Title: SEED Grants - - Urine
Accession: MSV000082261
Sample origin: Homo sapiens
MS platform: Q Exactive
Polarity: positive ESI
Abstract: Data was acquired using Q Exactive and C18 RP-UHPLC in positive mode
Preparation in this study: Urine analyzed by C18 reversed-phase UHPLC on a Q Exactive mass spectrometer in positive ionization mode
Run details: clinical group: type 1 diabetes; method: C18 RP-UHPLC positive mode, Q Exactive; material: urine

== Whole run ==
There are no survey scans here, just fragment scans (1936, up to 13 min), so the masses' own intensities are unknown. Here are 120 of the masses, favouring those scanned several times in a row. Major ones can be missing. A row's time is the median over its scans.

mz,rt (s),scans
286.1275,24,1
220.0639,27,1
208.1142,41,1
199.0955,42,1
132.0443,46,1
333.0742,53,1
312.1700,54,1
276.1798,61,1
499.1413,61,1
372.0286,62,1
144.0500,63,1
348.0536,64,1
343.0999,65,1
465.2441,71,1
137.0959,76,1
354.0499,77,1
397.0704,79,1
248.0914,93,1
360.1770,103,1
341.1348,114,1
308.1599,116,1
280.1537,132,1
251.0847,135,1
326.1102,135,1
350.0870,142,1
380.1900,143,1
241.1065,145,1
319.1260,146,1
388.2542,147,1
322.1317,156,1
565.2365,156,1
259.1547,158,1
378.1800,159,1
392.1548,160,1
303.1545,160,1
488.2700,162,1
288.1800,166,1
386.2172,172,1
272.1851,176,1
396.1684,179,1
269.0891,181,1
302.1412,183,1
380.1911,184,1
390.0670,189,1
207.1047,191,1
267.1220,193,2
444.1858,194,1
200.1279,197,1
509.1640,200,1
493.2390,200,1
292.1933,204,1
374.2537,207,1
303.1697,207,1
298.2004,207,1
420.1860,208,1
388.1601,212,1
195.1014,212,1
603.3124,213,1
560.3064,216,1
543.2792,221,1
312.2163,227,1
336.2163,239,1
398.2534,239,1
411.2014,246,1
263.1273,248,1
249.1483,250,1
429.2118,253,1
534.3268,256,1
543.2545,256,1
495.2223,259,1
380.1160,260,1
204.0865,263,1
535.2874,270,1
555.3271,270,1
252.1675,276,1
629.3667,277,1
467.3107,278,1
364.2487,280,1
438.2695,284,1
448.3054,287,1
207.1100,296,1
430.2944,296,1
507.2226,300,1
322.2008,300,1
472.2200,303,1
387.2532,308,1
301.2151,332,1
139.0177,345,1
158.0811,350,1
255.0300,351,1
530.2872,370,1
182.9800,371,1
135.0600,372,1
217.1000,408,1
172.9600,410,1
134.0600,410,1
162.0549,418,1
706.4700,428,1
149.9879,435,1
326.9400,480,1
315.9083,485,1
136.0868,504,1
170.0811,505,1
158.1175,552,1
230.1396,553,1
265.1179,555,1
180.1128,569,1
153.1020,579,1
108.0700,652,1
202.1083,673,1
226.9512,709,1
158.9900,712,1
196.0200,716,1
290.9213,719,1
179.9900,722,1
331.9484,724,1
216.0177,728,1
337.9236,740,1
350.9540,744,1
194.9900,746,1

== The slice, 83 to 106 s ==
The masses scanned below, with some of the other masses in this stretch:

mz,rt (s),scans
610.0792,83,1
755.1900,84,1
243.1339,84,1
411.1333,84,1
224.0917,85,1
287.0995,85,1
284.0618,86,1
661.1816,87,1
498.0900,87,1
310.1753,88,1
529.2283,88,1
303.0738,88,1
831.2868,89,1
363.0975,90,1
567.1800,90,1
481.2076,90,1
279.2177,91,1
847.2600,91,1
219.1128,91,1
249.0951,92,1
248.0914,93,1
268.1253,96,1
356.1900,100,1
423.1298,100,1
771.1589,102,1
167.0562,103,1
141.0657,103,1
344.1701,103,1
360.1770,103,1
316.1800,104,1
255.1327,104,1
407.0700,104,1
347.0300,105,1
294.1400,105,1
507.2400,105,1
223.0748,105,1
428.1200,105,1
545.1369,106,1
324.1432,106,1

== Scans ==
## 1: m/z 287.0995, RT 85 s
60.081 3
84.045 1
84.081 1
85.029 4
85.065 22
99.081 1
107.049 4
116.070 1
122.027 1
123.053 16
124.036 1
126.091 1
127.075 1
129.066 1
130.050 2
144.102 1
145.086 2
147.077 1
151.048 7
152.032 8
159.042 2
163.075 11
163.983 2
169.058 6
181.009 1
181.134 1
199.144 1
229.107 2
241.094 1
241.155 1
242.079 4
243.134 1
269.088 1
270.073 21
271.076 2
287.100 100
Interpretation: Losses from the precursor: NH3 to 270.073, CH3NO to 242.079. Likely Phenylacetylglutamine, NC(=O)CCC(NC(=O)Cc1ccccc1)C(=O)O (C13H16N2O4, [M+Na]+). Estimated probability 0.89. Class: Carboxylic acids and derivatives.
Chance of each structure for C13H16N2O4 [M+Na]+:
- Phenylacetylglutamine, NC(=O)CCC(NC(=O)Cc1ccccc1)C(=O)O, p=0.89
- none of these, p=0.11

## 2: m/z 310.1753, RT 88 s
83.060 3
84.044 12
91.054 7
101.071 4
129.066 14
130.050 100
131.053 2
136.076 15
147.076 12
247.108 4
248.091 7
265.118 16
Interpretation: Losses from the precursor: C2H7N to 265.118. Assigned product ions: 265.118 C13H17N2O4+, 136.076 C8H10NO+, 130.050 C5H8NO3+, 129.066 C5H9N2O2+. Tentative composition C15H24N3O4+. Estimated probability 0.89. Class: Carboxylic acids and derivatives.

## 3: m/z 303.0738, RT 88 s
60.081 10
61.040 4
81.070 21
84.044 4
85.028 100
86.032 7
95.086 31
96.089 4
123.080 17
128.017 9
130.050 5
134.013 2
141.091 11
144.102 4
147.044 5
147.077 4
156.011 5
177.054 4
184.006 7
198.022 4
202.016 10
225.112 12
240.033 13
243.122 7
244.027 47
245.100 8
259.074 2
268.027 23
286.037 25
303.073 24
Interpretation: Elutes with scan 1, and the two masses fit one molecule, C13H16N2O4, as [M+Na]+ there and [M+K]+ here. That would make the ion C13H16KN2O4+.

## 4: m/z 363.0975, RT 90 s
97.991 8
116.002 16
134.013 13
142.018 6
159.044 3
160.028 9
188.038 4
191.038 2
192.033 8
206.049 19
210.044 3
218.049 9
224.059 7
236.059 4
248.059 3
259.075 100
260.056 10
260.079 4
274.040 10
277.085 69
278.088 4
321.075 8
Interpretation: Likely calcium adduct ion: CaC14H19N4O5+. Estimated probability 0.53.

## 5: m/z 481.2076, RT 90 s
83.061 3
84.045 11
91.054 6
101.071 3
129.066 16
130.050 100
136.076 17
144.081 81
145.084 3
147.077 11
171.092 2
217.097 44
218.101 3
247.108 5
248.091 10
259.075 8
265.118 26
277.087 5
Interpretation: Low-mass fragments fit 144.081 C10H10N+, 136.076 C8H10NO+, 130.050 C5H8NO3+, 129.066 C5H9N2O2+, 84.045 C4H6NO+. Commonly read as 136.076 (tyrosine immonium), though other structures fit. Ranked ion formulas (unconfirmed): C25H29N4O6+, score 0.17. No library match.

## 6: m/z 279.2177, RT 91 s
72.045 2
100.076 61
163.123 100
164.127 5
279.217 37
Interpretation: Tentative composition C15H27N4O+. Estimated probability 0.66.

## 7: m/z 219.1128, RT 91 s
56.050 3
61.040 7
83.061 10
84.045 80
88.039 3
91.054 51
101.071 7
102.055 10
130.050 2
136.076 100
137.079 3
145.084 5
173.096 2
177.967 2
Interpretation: Fragments: 136.076 C8H10NO+, 102.055 C4H8NO2+, 101.071 C4H9N2O+, 91.054 C7H7+, 84.045 C4H6NO+, 83.061 C4H7N2+. Ion C12H15N2O2+, likely [M+H]+ of C12H14N2O2; structure open. Estimated probability 0.86.

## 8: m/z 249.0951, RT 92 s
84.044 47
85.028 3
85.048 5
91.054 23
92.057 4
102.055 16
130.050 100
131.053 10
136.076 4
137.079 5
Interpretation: [M+H-H2O]+ of C13H15NO5; a weak lead is N-Phenylacetylglutamic acid, O=C(O)CCC(NC(=O)Cc1ccccc1)C(=O)O or something close to it. Estimated probability 0.54. Class: Carboxylic acids and derivatives. The selected precursor is its M+1 isotope peak.

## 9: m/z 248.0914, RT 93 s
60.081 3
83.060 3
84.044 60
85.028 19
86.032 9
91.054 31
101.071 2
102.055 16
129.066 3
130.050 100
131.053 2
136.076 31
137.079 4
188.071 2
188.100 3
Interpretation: [M+H-H2O]+ of C13H15NO5; a weak lead is N-Phenylacetylglutamic acid, O=C(O)CCC(NC(=O)Cc1ccccc1)C(=O)O or something close to it. Estimated probability 0.63. Class: Carboxylic acids and derivatives.
Chance of each structure for C13H15NO5 [M+H-H2O]+:
- N-Phenylacetylglutamic acid, O=C(O)CCC(NC(=O)Cc1ccccc1)C(=O)O, p=0.45
- none of these, p=0.55

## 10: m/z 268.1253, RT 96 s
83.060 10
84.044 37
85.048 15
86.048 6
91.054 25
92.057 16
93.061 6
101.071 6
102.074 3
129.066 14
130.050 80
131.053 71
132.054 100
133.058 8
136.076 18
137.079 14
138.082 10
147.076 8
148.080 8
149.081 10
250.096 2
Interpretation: Low-mass fragments fit 149.081 C6H13O4+, 130.050 C5H8NO3+, 129.066 C5H9N2O2+, 84.044 C4H6NO+, 83.060 C4H7N2+. Commonly read as 84.044 (glutamate or glutamine fragment), though other structures fit. No formula scored well. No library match.

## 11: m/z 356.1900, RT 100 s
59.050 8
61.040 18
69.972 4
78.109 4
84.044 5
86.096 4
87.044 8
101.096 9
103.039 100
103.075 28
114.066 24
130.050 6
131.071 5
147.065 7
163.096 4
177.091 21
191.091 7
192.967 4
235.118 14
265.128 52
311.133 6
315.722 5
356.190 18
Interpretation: Losses from the precursor: C3H9NO2 to 265.128. Fragment formulas: 265.128 C11H21O7+, 177.091 C11H13O2+, 103.075 C5H11O2+, 103.039 C4H7O3+. [M+NH4]+ of C14H26O9; best candidate, uncertain: CCOC(=O)COCCOCCOCCOCCOCC(=O)O. Estimated probability 0.66. Class: Carboxylic acids and derivatives.
Chance of each structure for C14H26O9 [M+NH4]+:
- CCOC(=O)COCCOCCOCCOCCOCC(=O)O, p=0.66
- none of these, p=0.34

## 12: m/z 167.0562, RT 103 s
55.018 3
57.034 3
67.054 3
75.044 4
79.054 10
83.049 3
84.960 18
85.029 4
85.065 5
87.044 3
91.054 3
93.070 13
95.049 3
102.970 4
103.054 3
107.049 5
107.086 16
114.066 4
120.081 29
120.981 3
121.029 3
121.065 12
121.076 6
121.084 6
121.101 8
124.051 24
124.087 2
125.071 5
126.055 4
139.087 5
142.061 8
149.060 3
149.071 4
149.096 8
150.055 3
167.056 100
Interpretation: Losses from the precursor: HNCO to 124.051. Assigned product ions: 124.051 C5H6N3O+, 85.029 C4H5O2+, 57.034 C3H5O+, 55.018 C3H3O+. Ion C6H7N4O2+, likely [M+H]+ of C6H6N4O2; structure open.

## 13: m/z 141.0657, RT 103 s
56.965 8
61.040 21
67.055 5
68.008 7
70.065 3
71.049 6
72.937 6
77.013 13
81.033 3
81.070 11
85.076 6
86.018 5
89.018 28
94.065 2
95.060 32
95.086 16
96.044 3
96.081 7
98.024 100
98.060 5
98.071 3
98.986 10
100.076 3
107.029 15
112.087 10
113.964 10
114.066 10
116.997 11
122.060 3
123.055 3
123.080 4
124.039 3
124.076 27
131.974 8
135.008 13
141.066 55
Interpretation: Losses from the precursor: CH2O2 to 95.060. Assigned ions: 98.024 C4H4NO2+, 95.060 C5H7N2+, 85.076 C4H9N2+, 77.013 C4HN2+. Ion C6H9N2O2+, likely [M+H]+ of C6H8N2O2; structure open. Estimated probability 0.72.

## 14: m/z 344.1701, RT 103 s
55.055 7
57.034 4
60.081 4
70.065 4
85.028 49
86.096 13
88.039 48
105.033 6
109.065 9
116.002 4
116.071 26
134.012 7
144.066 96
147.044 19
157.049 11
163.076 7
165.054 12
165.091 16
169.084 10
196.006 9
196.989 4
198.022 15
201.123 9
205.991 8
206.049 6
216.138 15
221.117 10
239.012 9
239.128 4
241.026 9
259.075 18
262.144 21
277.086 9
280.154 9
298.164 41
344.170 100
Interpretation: Losses from the precursor: CH2O2 to 298.164. Assigned product ions: 144.066 C6H10NO3+, 85.028 C4H5O2+. Ion C16H26NO7+, likely [M+H]+ of C16H25NO7; structure open. Estimated probability 0.77.

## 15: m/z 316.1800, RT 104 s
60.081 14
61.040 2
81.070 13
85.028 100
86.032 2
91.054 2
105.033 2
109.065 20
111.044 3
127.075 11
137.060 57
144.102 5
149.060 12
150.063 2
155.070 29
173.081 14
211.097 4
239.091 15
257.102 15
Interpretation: Low-mass fragments fit 127.075 C7H11O2+, 109.065 C7H9O+, 85.028 C4H5O2+, 81.070 C6H9+, 60.081 C3H10N+. Commonly read as 85.028 (the acylcarnitine marker), though other structures fit. No formula scored well. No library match.

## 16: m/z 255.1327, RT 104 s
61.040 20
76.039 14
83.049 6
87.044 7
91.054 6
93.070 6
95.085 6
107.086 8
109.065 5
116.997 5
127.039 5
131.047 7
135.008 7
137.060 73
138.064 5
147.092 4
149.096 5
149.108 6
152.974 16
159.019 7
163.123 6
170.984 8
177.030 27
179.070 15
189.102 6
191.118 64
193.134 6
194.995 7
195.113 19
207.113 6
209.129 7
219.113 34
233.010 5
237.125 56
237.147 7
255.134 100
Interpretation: Tentative composition C12H19N2O4+. This spectrum alone may not be enough to confirm it. Estimated probability 0.79.

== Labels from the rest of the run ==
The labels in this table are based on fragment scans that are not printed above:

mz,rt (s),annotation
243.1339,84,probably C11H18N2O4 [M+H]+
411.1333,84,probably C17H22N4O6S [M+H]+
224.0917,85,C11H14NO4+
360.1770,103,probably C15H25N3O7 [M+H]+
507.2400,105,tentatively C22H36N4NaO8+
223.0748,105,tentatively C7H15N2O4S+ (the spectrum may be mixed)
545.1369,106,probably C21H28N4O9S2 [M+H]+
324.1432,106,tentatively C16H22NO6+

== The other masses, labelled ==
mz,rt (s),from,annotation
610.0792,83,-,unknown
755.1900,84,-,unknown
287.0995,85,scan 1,"likely Phenylacetylglutamine, C13H16N2O4 [M+Na]+"
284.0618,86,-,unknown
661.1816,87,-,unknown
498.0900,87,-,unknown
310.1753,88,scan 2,tentatively C15H24N3O4+
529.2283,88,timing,probably [2M+H]+ of the molecule that gives 287.0995 (likely Phenylacetylglutamine)
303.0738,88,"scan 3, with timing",probably [M+K]+ of the molecule that gives 287.0995 (likely Phenylacetylglutamine)
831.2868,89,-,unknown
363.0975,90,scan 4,probably a calcium adduct ion
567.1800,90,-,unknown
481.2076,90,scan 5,unknown
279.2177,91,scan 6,tentatively C15H27N4O+
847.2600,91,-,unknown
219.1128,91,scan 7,probably C12H14N2O2 [M+H]+
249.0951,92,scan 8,perhaps an isotope peak of C13H14NO4+
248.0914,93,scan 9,"tentatively N-Phenylacetylglutamic acid or an isomer, C13H15NO5 [M+H-H2O]+"
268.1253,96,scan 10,unknown
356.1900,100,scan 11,"tentatively CCOC(=O)COCCOCCOCCOCCOCC(=O)O, C14H26O9 [M+NH4]+, usually a lab contaminant"
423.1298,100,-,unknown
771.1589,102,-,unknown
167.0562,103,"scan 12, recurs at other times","probably C6H6N4O2 [M+H]+ (perhaps background, or a peak's tail)"
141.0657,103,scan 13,probably C6H8N2O2 [M+H]+
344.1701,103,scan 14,probably C16H25NO7 [M+H]+
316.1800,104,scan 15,unknown
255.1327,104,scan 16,tentatively C12H19N2O4+
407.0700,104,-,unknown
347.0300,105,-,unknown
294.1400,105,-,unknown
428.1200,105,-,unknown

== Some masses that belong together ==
- At 85 s, 3 masses probably come from one molecule, likely Phenylacetylglutamine (C13H16N2O4): 287.0995 [M+Na]+, 303.0738 [M+K]+ and 529.2283 [2M+H]+.